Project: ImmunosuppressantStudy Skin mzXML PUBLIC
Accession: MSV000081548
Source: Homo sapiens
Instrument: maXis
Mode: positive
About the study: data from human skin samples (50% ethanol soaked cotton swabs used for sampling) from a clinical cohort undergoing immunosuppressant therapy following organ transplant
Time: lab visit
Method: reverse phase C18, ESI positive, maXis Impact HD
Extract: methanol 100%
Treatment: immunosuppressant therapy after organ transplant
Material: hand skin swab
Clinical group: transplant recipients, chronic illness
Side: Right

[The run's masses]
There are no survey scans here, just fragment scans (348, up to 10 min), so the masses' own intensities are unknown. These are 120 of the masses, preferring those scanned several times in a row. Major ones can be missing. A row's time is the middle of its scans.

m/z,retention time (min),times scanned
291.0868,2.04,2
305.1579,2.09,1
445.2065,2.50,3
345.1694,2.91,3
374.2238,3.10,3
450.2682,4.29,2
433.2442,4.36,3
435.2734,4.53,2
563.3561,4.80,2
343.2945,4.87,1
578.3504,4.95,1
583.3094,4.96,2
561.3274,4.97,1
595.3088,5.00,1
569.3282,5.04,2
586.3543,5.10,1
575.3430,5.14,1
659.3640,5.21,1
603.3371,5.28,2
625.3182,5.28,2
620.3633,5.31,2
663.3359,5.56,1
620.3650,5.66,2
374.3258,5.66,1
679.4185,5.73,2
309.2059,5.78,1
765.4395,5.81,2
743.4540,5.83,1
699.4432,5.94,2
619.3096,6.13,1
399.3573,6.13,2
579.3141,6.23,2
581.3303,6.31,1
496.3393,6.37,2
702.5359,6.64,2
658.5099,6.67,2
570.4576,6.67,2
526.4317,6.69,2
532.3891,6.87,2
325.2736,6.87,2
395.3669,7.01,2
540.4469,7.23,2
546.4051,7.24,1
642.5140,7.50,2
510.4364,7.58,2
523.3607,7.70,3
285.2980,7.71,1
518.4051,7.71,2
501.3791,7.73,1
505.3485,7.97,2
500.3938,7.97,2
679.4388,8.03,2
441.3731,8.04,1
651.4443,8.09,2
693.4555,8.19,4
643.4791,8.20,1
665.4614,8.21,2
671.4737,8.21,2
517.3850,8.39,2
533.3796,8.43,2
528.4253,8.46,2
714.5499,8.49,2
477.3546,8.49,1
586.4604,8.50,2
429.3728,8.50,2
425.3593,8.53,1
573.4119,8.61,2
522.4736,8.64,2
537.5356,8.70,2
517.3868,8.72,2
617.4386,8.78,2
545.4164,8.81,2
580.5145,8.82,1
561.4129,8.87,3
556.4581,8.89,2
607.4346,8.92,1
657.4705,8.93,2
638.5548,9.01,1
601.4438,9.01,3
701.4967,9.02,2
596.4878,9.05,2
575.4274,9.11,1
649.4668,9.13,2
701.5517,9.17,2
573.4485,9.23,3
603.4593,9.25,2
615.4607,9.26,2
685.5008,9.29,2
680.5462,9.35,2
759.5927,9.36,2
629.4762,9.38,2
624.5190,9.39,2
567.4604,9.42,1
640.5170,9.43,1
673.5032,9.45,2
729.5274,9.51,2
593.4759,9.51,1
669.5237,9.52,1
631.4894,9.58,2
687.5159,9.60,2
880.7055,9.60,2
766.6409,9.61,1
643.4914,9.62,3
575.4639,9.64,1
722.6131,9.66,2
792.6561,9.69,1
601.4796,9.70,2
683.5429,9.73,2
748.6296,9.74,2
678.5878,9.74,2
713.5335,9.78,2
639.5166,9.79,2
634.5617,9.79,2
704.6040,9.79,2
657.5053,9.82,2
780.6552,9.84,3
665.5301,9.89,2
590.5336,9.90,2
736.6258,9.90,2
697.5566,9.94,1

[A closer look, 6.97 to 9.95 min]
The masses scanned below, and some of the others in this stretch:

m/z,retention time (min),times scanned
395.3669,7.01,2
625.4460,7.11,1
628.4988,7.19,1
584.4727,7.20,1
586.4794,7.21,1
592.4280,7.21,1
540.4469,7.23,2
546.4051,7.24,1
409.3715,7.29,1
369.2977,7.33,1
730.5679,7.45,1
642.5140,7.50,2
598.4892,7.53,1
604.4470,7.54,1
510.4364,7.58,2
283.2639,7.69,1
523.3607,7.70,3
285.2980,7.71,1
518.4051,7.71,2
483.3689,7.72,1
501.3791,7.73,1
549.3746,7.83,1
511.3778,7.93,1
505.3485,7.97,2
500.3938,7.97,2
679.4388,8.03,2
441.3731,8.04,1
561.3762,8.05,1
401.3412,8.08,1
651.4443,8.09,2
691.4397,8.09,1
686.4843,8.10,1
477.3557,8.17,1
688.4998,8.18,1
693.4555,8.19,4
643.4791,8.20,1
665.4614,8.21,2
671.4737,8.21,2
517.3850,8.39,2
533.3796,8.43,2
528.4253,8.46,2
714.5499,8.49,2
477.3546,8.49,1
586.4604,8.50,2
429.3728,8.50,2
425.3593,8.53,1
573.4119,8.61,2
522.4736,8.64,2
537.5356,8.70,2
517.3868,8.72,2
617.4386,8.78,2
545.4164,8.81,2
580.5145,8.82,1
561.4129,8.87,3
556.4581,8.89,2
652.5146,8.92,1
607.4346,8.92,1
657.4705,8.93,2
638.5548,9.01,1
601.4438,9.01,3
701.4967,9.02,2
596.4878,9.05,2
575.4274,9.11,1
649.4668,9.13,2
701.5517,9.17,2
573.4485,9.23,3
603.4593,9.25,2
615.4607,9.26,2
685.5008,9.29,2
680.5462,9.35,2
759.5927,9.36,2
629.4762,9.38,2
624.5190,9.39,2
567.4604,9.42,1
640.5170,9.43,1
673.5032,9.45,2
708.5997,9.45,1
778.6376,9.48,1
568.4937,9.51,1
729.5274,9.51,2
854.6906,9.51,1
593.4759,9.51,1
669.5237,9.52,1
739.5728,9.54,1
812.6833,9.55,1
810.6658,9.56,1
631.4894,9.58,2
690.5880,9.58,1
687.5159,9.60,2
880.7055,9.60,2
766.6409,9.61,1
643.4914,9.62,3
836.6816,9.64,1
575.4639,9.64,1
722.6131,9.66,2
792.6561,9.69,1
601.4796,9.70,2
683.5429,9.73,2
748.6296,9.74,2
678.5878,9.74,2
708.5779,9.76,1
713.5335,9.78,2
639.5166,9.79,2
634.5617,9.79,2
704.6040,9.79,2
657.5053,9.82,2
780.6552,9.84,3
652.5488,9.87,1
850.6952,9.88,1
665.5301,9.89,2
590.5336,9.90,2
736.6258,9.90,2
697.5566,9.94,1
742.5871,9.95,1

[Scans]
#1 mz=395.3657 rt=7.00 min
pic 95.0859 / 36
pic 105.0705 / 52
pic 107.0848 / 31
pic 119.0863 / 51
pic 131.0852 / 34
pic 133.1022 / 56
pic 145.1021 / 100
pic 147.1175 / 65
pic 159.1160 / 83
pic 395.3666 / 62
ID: Ion formula probably C29H47+. Estimated probability 0.88.
Possible structures (probability):
Ikshusterol, CCC(CCC(C)C1CCC2C3C(O)C=C4CC(O)CCC4(C)C3CCC12C)C(C)C as [M+H-2H2O]+, p=19%
Stigmast-4-ene-3,6-diol, CCC(CCC(C)C1CCC2C3CC(O)C4=CC(O)CCC4(C)C3CCC12C)C(C)C as [M+H-2H2O]+, p=4%
CCC(CCC(C)C1CCC2C3C=CC4=CC=CCC4(C)C3CCC12C)C(C)C as [M+H]+, p=4%
something else, p=73%
Peaks:
m/z 395.3666 C29H47+ precursor
m/z 159.1160 C12H15+
m/z 147.1175 C11H15+
m/z 145.1021 C11H13+
m/z 133.1022 C10H13+
m/z 131.0852 C10H11+
m/z 119.0863 C9H11+
m/z 107.0848 C8H11+
m/z 105.0705 C8H9+
m/z 95.0859 C7H11+

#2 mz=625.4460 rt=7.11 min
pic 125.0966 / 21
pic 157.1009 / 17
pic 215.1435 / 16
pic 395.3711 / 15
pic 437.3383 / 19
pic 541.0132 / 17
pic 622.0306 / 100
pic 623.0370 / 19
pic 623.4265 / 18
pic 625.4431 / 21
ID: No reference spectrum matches. No formula scored well. Small ions: 157.1009 C12H13+, 125.0966 C8H13O+.

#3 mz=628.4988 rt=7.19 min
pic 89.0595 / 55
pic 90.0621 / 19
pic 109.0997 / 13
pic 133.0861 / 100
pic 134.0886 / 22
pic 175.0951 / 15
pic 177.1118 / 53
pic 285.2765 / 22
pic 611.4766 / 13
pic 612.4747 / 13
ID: Ion formula probably C32H70NO10+. This scan alone may not settle the call. Estimated probability 0.72.
Possible structures for C32H66O10 [M+NH4]+ (probability):
CCCCCCCCCCCCCCOCCOCCOCCOCCOCCOCCOCCOCCOCCO, p=30%
something else, p=70%
Peaks:
m/z 611.4766 C32H67O10+ loss of NH3
m/z 177.1118 C8H17O4+
m/z 133.0861 C6H13O3+
m/z 89.0595 C4H9O2+

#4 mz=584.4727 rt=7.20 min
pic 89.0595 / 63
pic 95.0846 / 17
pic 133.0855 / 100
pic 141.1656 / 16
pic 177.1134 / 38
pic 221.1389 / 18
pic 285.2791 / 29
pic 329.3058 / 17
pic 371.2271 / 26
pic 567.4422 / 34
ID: Tentatively CCCCCCCCCCCCCCOCCOCCOCCOCCOCCOCCOCCOCCO or a related isomer (C30H62O9, [M+NH4]+). Estimated probability 0.62.
Peaks:
m/z 371.2271 C16H35O9+
m/z 285.2791 C18H37O2+
m/z 221.1389 C10H21O5+
m/z 177.1134 C8H17O4+
m/z 133.0855 C6H13O3+
m/z 95.0846 C7H11+
m/z 89.0595 C4H9O2+

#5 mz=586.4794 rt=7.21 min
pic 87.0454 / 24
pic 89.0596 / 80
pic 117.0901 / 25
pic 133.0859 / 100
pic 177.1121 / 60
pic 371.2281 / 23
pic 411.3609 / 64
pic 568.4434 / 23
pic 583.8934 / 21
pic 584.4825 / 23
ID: Ion formula probably C30H66NO9+. The selected precursor is its M+2 isotope peak. Estimated probability 0.83.

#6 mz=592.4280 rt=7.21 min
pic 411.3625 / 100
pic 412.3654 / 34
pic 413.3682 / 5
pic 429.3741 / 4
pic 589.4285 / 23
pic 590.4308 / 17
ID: Ion formula probably C35H59O7+. The selected precursor is its M+1 isotope peak. Estimated probability 0.90.

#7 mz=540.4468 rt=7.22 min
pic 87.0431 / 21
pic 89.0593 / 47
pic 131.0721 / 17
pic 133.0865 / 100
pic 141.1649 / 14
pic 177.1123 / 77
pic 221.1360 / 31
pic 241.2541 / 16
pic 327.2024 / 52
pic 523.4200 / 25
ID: C28H62NO8+; most likely C28H58O8 as [M+NH4]+. No structure assigned. Estimated probability 0.75.
Possible structures for C28H58O8 [M+NH4]+ (probability):
CCCCCCCCCCCCCCOCCOCCOCCOCCOCCOCCOCCO, p=43%
something else, p=57%
Peaks:
m/z 523.4200 C28H59O8+ loss of NH3
m/z 327.2024 C14H31O8+
m/z 241.2541 C16H33O+
m/z 141.1649 C10H21+
m/z 87.0431 C4H7O2+

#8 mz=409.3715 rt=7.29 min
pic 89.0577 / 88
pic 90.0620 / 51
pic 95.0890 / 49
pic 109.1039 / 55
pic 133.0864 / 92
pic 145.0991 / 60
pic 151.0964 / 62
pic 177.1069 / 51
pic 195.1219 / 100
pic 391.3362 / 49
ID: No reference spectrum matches. No formula scored well. Small ions: 133.0864 C6H13O3+. Possible markers: 133.0864 (polyethylene glycol unit).

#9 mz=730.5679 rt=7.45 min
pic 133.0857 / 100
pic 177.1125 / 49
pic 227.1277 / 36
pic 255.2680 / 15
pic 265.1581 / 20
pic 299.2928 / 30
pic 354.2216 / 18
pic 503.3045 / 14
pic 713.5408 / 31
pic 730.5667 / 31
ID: C37H80NO12+; most likely C37H76O12 as [M+NH4]+. No structure assigned. Estimated probability 0.75.
Possible structures for C37H76O12 [M+NH4]+ (probability):
CCCCCCCCCCCCCCCOCCOCCOCCOCCOCCOCCOCCOCCOCCOCCOCCO, p=14%
CCCCCCCCOCCOCCOCCOCCOCCOCCOCCOCCOCCOCCOCCOCCCCCCC, p=5%
something else, p=81%
Peaks:
m/z 730.5667 C37H80NO12+ precursor
m/z 713.5408 C37H77O12+ loss of NH3
m/z 503.3045 C22H47O12+
m/z 299.2928 C19H39O2+
m/z 265.1581 C19H21O+
m/z 255.2680 C17H35O+
m/z 227.1277 C12H19O4+
m/z 177.1125 C8H17O4+
m/z 133.0857 C6H13O3+

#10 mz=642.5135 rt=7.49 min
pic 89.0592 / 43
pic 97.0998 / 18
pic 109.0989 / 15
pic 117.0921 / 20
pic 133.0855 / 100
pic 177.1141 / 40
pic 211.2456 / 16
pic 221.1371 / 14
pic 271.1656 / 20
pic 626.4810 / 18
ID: Ion formula probably C33H72NO10+. Estimated probability 0.83. Class: Organooxygen compounds.
Peaks:
m/z 626.4810 C32H68NO10+ loss of CH4
m/z 221.1371 C10H21O5+
m/z 177.1141 C11H15NO+•
m/z 133.0855 C6H13O3+
m/z 117.0921 C6H13O2+
m/z 89.0592 C4H9O2+

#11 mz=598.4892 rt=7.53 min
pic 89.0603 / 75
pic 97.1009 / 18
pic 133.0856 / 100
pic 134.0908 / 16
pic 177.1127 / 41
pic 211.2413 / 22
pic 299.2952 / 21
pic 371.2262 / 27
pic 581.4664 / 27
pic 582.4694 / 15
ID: Ion formula probably C31H68NO9+. Estimated probability 0.65.
Possible structures for C31H64O9 [M+NH4]+ (probability):
CCCCCCCCCCCCCCCOCCOCCOCCOCCOCCOCCOCCOCCO, p=15%
something else, p=85%
Peaks:
m/z 371.2262 C16H35O9+
m/z 299.2952 C19H39O2+
m/z 211.2413 C15H31+
m/z 97.1009 C7H13+

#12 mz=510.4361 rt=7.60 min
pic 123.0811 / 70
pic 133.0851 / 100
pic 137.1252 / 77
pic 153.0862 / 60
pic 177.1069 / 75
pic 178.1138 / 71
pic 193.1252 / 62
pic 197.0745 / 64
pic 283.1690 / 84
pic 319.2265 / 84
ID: Ion formula probably C27H60NO7+. This scan alone may not settle the call.

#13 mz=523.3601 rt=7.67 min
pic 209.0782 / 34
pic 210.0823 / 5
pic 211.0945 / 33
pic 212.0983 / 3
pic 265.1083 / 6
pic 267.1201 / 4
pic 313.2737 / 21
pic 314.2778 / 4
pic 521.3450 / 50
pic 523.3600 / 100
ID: The ion is C28H52NaO7+. Estimated probability 1.00.
Peaks:
m/z 523.3600 C28H52NaO7+ precursor
m/z 313.2737 C19H37O3+
m/z 267.1201 C12H20NaO5+
m/z 211.0945 C9H16NaO4+
m/z 209.0782 C9H14NaO4+

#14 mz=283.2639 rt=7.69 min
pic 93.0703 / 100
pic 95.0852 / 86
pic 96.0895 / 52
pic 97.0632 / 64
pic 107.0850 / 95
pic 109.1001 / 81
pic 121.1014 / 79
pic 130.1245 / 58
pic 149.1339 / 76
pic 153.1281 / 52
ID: The ion is C18H35O2+. This scan alone may not settle the call.

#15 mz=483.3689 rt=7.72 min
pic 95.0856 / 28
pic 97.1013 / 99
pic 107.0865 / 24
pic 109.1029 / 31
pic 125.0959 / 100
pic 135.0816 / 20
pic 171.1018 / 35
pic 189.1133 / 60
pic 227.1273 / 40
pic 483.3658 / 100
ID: Ion formula probably C28H51O6+. Possibly formed in the source. Estimated probability 0.76.
Peaks:
m/z 483.3658 C28H51O6+ precursor
m/z 227.1273 C12H19O4+
m/z 189.1133 C9H17O4+
m/z 171.1018 C9H15O3+
m/z 125.0959 C8H13O+
m/z 107.0865 C8H11+
m/z 97.1013 C7H13+
m/z 95.0856 C7H11+

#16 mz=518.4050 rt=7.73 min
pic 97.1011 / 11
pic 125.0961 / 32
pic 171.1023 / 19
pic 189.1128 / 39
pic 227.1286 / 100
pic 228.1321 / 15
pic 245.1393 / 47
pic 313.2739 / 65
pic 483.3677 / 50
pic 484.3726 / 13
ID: Ion formula probably C28H56NO7+.
Peaks:
m/z 483.3677 C28H51O6+ loss of H2O + NH3
m/z 313.2739 C19H37O3+
m/z 245.1393 C12H21O5+
m/z 227.1286 C12H19O4+
m/z 189.1128 C9H17O4+
m/z 171.1023 C9H15O3+
m/z 125.0961 C8H13O+
m/z 97.1011 C7H13+

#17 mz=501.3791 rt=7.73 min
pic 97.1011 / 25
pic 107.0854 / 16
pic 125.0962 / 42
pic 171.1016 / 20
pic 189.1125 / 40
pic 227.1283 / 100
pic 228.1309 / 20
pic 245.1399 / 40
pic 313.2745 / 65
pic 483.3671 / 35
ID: Ion formula probably C28H53O7+.
Peaks:
m/z 483.3671 C28H51O6+ loss of H2O
m/z 313.2745 C19H37O3+
m/z 245.1399 C12H21O5+
m/z 227.1283 C12H19O4+
m/z 189.1125 C9H17O4+
m/z 171.1016 C9H15O3+
m/z 125.0962 C8H13O+
m/z 107.0854 C8H11+
m/z 97.1011 C7H13+

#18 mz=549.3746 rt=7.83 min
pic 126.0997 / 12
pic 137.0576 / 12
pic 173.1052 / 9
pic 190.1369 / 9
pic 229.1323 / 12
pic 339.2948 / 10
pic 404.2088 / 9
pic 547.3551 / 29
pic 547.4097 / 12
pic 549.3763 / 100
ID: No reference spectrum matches. No formula scored well.

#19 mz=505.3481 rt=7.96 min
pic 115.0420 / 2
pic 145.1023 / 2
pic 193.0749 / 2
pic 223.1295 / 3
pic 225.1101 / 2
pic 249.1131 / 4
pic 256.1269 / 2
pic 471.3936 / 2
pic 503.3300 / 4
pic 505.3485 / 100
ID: Ion formula probably C28H50NaO6+. This scan alone may not settle the call.

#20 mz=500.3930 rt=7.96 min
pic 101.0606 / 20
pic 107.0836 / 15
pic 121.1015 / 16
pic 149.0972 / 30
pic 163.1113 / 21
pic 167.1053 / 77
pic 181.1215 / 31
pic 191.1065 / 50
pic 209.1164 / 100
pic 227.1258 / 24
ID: C28H54NO6+; most likely C28H50O6 as [M+NH4]+. No structure assigned. Estimated probability 0.89.
Peaks:
m/z 209.1164 C12H17O3+
m/z 191.1065 C12H15O2+
m/z 181.1215 C11H17O2+
m/z 163.1113 C11H15O+
m/z 121.1015 C9H13+
m/z 101.0606 C5H9O2+

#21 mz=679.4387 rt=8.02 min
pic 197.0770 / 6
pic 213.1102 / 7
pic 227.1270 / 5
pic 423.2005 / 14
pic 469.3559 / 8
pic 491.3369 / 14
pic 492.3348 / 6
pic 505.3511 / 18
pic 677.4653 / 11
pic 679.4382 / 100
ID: Ion formula probably C36H64NaO10+.
Peaks:
m/z 679.4382 C36H64NaO10+ precursor
m/z 423.2005 C20H32NaO8+
m/z 227.1270 C12H19O4+
m/z 213.1102 C9H18NaO4+

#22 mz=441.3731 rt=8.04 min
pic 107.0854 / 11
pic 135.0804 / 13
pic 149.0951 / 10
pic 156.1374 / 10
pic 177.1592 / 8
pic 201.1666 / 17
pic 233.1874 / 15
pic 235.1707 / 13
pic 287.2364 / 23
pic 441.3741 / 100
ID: C30H49O2+; most likely C30H48O2 as [M+H]+. No structure assigned.

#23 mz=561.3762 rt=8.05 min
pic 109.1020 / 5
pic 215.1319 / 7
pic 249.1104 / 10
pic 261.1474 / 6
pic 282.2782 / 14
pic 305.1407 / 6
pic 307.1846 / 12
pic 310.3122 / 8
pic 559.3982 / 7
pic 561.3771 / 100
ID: Ion formula probably C31H54NaO7+. This scan alone may not settle the call.

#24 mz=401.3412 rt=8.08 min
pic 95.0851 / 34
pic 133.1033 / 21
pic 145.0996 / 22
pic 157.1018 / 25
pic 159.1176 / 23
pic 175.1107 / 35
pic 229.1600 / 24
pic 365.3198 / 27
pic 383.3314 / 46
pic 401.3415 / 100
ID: C27H45O2+; most likely C27H44O2 as [M+H]+. No structure assigned. Estimated probability 0.85.
Peaks:
m/z 401.3415 C27H45O2+ precursor
m/z 383.3314 C27H43O+ loss of H2O
m/z 365.3198 C27H41+ loss of 2 H2O
m/z 229.1600 C16H21O+
m/z 175.1107 C12H15O+
m/z 159.1176 C12H15+
m/z 157.1018 C12H13+
m/z 95.0851 C7H11+

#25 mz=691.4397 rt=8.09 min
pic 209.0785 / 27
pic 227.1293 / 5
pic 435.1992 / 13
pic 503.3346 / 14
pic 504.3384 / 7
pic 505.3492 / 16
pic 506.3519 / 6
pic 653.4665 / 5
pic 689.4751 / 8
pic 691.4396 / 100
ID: Ion formula probably C37H64NaO10+.
Peaks:
m/z 691.4396 C37H64NaO10+ precursor
m/z 505.3492 C28H50NaO6+
m/z 435.1992 C21H32NaO8+
m/z 227.1293 C12H19O4+
m/z 209.0785 C9H14NaO4+

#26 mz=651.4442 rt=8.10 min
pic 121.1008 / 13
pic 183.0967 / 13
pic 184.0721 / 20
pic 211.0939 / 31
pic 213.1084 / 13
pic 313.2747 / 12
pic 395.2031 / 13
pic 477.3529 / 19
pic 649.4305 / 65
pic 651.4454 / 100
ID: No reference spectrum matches. No formula scored well. Small ions: 121.1008 C9H13+.

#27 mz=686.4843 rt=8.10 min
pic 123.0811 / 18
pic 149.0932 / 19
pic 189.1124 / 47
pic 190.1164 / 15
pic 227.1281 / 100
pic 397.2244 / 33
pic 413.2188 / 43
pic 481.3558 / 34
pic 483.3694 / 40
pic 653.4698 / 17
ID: Ion formula probably C37H68NO10+. Estimated probability 0.59.
Possible structures for C37H64O10 [M+NH4]+ (probability):
MONENSIN SODIUM (monensin A is shown), CCC1(O)OC(C2CC(C)C(C3(CC)CCC(C4(C)CCC5(CC(O)C(C)C(C(C)C(OC)C(C)C(=O)O)O5)O4)O3)O2)C(C)CC1C, p=18%
CCC1(C2OC(C3OC(O)(CO)C(C)CC3C)CC2C)CCC(C2(C)CCC3(CC(C)C(C)C(C(C)C(OC)C(C)C(=O)O)O3)O2)O1, p=4%
CCC1(C2OC(C3OC(O)(CO)C(C)CC3C)CC2C)CCC(C2(C)CCC3(CC(O)C(C)C(C(C)C(OC)C(C)C(C)=O)O3)O2)O1, p=4%
something else, p=74%
Peaks:
m/z 483.3694 C28H51O6+
m/z 413.2188 C21H33O8+
m/z 397.2244 C21H33O7+
m/z 227.1281 C12H19O4+
m/z 189.1124 C9H17O4+
m/z 123.0811 C8H11O+

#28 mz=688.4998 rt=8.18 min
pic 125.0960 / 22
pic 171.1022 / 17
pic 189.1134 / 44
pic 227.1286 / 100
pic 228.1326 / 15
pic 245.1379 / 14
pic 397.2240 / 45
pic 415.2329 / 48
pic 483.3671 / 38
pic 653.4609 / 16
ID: Ion formula probably C37H70NO10+.
Peaks:
m/z 653.4609 C37H65O9+ loss of H2O + NH3
m/z 483.3671 C28H51O6+
m/z 415.2329 C21H35O8+
m/z 245.1379 C12H21O5+
m/z 227.1286 C12H19O4+
m/z 189.1134 C9H17O4+
m/z 171.1022 C9H15O3+
m/z 125.0960 C8H13O+

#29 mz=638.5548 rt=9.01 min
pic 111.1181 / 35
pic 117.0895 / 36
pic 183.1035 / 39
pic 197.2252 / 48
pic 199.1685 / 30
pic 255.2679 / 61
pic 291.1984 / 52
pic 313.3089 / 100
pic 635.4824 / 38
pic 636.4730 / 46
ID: Ion formula probably C35H76NO8+. This scan alone may not settle the call.

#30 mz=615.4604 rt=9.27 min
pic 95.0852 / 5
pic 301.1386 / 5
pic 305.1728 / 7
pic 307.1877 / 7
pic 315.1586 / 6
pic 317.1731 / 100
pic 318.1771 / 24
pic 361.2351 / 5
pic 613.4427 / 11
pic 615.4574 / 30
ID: Ion formula probably C36H64NaO6+. Estimated probability 0.57.
Possible structures for C36H64O6 [M+Na]+ (probability):
CCCCCCCCCCCC=CCCC(O)C(O)CCC(O)C1CCC(CCCCCCCC2=CC(C)OC2=O)O1, p=17%
CCCCCCCCCCC(O)C1CCC(C2CCC(C(O)CCCCCCCCCCCC3=CC(C)OC3=O)O2)O1, p=9%
calamistrin E, CCCCCCCCCC=CCCC(O)C1CCC(C(O)CCCCCCCCCC(O)CCC2=CC(C)OC2=O)O1, p=8%
CCCCCCCCCCC(O)C1CCC(C2CCC(C(O)CCCCCCCCC(O)CC3=CC(C)OC3=O)C2)O1, p=6%
something else, p=60%
Peaks:
m/z 615.4574 C36H64NaO6+ precursor
m/z 307.1877 C16H28NaO4+
m/z 305.1728 C16H26NaO4+
m/z 95.0852 C7H11+

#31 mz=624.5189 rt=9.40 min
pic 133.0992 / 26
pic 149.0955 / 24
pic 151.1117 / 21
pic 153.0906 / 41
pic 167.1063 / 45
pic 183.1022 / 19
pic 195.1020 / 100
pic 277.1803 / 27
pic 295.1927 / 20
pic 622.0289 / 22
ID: Ion formula probably C37H70NO6+. Estimated probability 0.67.
Peaks:
m/z 295.1927 C20H25NO+•
m/z 277.1803 C17H25O3+
m/z 195.1020 C11H15O3+
m/z 183.1022 C10H15O3+
m/z 167.1063 C10H15O2+
m/z 153.0906 C9H13O2+
m/z 151.1117 C10H15O+
m/z 149.0955 C10H13O+

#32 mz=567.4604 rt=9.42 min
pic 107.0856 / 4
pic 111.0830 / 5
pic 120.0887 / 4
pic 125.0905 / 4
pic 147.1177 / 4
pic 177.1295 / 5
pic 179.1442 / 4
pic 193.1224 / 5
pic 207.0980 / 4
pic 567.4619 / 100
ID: Ion formula probably C32H64NaO6+. Another ion of the same compound would help confirm this.

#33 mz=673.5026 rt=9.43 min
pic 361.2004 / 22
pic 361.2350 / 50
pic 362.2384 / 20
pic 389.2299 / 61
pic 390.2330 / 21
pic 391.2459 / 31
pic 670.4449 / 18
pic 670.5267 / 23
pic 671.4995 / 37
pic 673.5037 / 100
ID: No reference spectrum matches. No formula scored well.

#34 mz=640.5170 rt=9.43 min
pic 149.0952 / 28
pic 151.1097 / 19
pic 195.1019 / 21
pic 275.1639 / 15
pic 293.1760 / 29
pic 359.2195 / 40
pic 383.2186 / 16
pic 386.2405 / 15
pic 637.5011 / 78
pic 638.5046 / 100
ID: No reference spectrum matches. No formula scored well.

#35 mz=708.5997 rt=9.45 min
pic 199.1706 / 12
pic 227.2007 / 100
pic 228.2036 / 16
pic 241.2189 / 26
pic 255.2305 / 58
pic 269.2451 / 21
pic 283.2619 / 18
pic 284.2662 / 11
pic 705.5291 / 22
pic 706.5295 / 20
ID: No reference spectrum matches. No formula scored well.

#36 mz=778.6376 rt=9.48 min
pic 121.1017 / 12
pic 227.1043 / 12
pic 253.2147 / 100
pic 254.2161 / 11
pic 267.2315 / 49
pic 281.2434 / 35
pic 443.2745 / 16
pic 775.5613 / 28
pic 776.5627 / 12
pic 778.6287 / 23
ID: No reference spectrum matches. No formula scored well. Small ions: 121.1017 C9H13+.

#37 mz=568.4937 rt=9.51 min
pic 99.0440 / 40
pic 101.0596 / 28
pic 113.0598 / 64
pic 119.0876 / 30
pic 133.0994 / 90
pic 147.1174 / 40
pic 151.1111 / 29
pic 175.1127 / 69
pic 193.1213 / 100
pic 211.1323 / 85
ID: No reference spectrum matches. No formula scored well. Small ions: 147.1174 C11H15+.

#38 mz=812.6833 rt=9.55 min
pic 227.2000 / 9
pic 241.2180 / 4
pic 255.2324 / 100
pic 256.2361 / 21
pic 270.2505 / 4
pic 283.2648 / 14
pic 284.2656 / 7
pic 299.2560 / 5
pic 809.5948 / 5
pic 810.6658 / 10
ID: C44H94NO11+; most likely C44H90O11 as [M+NH4]+. No structure assigned. This scan alone may not settle the call. Estimated probability 0.83.
Possible structures for C44H90O11 [M+NH4]+ (probability):
CCCCCCCCCCCCOCCOCCOCCOCCOCCOCCOCCOCCOCCOCCOCCCCCCCCCCCC, p=39%
something else, p=61%
Peaks:
m/z 283.2648 C18H35O2+
m/z 255.2324 C16H31O2+
m/z 227.2000 C14H27O2+

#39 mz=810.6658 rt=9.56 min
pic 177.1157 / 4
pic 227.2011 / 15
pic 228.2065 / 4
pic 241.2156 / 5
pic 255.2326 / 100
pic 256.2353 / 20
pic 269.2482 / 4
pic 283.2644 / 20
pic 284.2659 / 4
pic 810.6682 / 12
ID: C44H92NO11+; most likely C44H88O11 as [M+NH4]+. No structure assigned. Estimated probability 0.80.
Possible structures for C44H88O11 [M+NH4]+ (probability):
CCCCCCCCCCCCCC(=O)OCCOCCOCCOCCOCCOCCOCCOCCOCCOCCCCCCCCCCCC (in silico), p=14%
CCCCCCCCCCCCCCOCCOCCOCCOCCOCCOCCOCCOCCOCCOC(=O)CCCCCCCCCCC (in silico), p=6%
something else, p=80%
Peaks:
m/z 810.6682 C44H92NO11+ precursor
m/z 283.2644 C18H35O2+
m/z 269.2482 C17H33O2+
m/z 255.2326 C16H31O2+
m/z 241.2156 C15H29O2+
m/z 227.2011 C14H27O2+

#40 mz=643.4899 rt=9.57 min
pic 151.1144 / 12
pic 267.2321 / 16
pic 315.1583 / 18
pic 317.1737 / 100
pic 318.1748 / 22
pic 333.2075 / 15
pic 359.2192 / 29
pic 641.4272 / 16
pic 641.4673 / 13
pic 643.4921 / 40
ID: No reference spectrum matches. Candidate ion formulas, none certain: C35H67N2O8+, score 0.14.

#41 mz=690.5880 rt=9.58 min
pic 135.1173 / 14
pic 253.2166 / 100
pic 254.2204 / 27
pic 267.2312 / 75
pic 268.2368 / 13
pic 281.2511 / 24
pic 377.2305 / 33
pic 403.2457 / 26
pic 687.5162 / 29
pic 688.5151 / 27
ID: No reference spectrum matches. No formula scored well. Small ions: 135.1173 C10H15+.

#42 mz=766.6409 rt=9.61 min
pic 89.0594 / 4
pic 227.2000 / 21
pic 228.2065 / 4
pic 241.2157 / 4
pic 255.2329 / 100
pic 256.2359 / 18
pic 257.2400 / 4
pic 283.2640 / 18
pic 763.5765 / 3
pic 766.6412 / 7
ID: Ion formula probably C42H88NO10+. Estimated probability 0.66.
Possible structures for C42H84O10 [M+NH4]+ (probability):
CCCCCCCCCCCCCC(=O)OCCOCCOCCOCCOCCOCCOCCOCCOCCCCCCCCCCCC (in silico), p=14%
CCCCCCCCCCCCCCOCCOCCOCCOCCOCCOCCOCCOCCOC(=O)CCCCCCCCCCC (in silico), p=3%
something else, p=83%
Peaks:
m/z 766.6412 C42H88NO10+ precursor
m/z 283.2640 C18H35O2+
m/z 255.2329 C16H31O2+
m/z 227.2000 C14H27O2+

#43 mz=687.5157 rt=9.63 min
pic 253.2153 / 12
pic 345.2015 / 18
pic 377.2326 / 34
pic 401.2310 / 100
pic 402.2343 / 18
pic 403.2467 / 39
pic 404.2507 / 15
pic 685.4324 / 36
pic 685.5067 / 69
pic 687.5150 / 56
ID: Ion formula probably C42H71O7+. This scan alone may not settle the call. Estimated probability 0.55.
Peaks:
m/z 687.5150 C42H71O7+ precursor
m/z 403.2467 C24H35O5+
m/z 401.2310 C24H33O5+
m/z 377.2326 C22H33O5+
m/z 253.2153 C16H29O2+

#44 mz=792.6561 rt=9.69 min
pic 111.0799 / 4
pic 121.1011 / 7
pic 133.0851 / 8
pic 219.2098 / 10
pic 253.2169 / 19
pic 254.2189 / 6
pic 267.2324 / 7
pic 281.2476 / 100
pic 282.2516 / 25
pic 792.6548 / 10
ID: Ion formula probably C44H90NO10+. Estimated probability 0.54.
Possible structures for C44H86O10 [M+NH4]+ (probability):
CCCCCCC=CCCCCCCCC(=O)OCCOCCOCCOCCOCCOCCOCCOCCOCCCCCCCCCCCC (in silico), p=19%
something else, p=81%
Peaks:
m/z 792.6548 C44H90NO10+ precursor
m/z 281.2476 C18H33O2+
m/z 267.2324 C17H31O2+
m/z 253.2169 C16H29O2+
m/z 219.2098 C16H27+
m/z 121.1011 C9H13+
m/z 111.0799 C7H11O+

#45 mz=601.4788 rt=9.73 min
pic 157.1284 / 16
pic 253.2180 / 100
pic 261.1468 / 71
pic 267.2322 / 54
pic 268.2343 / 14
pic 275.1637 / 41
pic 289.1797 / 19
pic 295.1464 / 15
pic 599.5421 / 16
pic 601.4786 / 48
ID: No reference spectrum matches. No formula scored well.

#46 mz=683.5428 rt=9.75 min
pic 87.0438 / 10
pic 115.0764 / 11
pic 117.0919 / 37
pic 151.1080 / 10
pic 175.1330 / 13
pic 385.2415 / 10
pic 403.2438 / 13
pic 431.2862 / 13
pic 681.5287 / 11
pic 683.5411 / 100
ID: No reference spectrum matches. No formula scored well. Small ions: 117.0919 C6H13O2+, 115.0764 C6H11O2+, 87.0438 C4H7O2+.

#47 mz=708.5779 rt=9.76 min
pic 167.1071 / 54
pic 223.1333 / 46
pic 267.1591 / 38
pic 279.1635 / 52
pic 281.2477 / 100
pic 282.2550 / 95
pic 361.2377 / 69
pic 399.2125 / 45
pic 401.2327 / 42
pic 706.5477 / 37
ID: Ion formula probably C42H78NO7+.

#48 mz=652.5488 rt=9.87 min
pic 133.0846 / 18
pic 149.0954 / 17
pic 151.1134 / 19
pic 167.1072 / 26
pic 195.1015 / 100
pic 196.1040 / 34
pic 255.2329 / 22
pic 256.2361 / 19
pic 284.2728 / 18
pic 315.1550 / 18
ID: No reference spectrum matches. No formula scored well.

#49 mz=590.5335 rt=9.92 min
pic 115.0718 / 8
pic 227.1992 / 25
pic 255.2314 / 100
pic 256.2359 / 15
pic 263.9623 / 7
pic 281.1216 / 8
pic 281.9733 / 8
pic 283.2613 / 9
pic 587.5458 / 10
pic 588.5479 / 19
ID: Ion formula probably C34H72NO6+. This scan alone may not settle the call. Estimated probability 0.77.
Peaks:
m/z 255.2314 C16H31O2+
m/z 227.1992 C14H27O2+

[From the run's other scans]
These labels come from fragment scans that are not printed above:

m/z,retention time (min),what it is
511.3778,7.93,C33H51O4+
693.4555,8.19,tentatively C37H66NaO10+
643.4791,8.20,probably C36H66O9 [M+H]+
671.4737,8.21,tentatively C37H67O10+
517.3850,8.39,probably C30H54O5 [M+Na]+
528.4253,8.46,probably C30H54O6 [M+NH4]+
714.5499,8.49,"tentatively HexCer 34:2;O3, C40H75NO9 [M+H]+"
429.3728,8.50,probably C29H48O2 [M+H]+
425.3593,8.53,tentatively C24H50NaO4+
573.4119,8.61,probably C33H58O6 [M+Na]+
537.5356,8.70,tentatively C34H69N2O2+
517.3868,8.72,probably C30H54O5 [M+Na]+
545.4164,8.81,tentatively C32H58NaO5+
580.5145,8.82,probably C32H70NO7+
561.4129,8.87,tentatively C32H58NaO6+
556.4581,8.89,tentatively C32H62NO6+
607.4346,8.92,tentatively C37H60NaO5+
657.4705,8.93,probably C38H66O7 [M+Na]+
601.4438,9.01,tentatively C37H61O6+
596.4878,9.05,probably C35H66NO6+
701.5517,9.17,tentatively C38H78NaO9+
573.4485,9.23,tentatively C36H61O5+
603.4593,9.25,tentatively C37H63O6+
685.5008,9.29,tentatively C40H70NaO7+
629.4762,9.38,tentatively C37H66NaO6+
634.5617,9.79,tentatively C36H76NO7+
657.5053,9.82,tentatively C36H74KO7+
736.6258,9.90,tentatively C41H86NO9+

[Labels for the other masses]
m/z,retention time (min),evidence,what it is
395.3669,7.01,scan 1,tentatively C29H47+
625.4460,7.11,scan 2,unassigned
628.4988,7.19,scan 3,tentatively C32H70NO10+
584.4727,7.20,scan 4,"tentatively CCCCCCCCCCCCCCOCCOCCOCCOCCOCCOCCOCCOCCO or an isomer, C30H62O9 [M+NH4]+, usually a lab contaminant"
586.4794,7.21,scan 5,perhaps an isotope peak of C30H66NO9+
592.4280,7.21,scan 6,perhaps an isotope peak of C35H59O7+
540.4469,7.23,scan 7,probably C28H58O8 [M+NH4]+
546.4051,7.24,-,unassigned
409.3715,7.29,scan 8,unassigned
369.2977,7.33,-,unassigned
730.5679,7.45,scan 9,probably C37H76O12 [M+NH4]+
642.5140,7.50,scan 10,tentatively C33H72NO10+
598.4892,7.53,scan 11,tentatively C31H68NO9+
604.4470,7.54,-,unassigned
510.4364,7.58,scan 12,tentatively C27H60NO7+
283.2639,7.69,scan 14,probably C18H35O2+
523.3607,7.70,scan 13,C28H52NaO7+
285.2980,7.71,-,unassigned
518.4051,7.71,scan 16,tentatively C28H56NO7+
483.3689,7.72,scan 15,tentatively C28H51O6+
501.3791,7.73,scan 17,tentatively C28H53O7+
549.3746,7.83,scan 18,unassigned
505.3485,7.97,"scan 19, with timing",probably [M+Na]+ of the molecule that gives 500.3938 (C28H50O6)
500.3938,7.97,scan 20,probably C28H50O6 [M+NH4]+
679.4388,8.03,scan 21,tentatively C36H64NaO10+
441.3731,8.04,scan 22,probably C30H48O2 [M+H]+
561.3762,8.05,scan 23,tentatively C31H54NaO7+
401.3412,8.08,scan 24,probably C27H44O2 [M+H]+
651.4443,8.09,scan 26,unassigned
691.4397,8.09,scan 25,tentatively C37H64NaO10+
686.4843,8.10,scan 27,tentatively C37H68NO10+
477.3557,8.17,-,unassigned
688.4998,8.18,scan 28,tentatively C37H70NO10+
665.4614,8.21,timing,probably [M+Na]+ of the molecule that gives 643.4791 (C36H66O9)
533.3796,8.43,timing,probably [M+Na]+ of the molecule that gives 528.4253 (C30H54O6)
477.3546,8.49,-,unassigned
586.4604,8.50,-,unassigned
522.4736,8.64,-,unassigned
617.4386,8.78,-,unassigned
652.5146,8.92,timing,probably [M+NH4]+ of the molecule that gives 657.4705 (C38H66O7)
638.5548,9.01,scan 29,tentatively C35H76NO8+
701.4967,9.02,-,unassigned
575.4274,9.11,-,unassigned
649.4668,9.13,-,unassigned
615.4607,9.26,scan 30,tentatively C36H64NaO6+
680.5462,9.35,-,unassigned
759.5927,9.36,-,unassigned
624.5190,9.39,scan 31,tentatively C37H70NO6+
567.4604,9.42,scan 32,tentatively C32H64NaO6+
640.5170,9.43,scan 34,unassigned
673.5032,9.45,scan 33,unassigned
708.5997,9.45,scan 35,unassigned
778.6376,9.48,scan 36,unassigned
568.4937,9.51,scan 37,unassigned
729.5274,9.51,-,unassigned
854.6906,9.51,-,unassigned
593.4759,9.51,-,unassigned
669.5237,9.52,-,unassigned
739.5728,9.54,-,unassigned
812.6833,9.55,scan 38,probably C44H90O11 [M+NH4]+
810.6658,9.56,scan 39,probably C44H88O11 [M+NH4]+
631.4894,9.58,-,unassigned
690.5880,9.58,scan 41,unassigned
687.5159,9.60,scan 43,tentatively C42H71O7+
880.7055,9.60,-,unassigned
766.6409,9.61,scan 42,tentatively C42H88NO10+
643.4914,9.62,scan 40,unassigned
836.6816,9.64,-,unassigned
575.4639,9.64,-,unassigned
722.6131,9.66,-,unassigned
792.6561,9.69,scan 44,tentatively C44H90NO10+
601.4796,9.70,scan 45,unassigned
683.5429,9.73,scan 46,unassigned
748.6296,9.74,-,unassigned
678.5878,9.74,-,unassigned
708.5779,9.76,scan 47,tentatively C42H78NO7+
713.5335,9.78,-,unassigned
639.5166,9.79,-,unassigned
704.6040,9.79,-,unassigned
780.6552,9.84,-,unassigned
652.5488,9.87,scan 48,unassigned
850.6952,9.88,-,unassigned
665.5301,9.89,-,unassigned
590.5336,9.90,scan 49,tentatively C34H72NO6+
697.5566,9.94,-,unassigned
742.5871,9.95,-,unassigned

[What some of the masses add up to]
- At 7.97 min, 2 masses probably come from one molecule, C28H50O6: 500.3938 [M+NH4]+ and 505.3485 [M+Na]+.
- At 8.20 min, 2 masses probably come from one molecule, C36H66O9: 643.4791 [M+H]+ and 665.4614 [M+Na]+.
- At 8.46 min, 2 masses probably come from one molecule, C30H54O6: 528.4253 [M+NH4]+ and 533.3796 [M+Na]+.
- At 8.93 min, 2 masses probably come from one molecule, C38H66O7: 657.4705 [M+Na]+ and 652.5146 [M+NH4]+.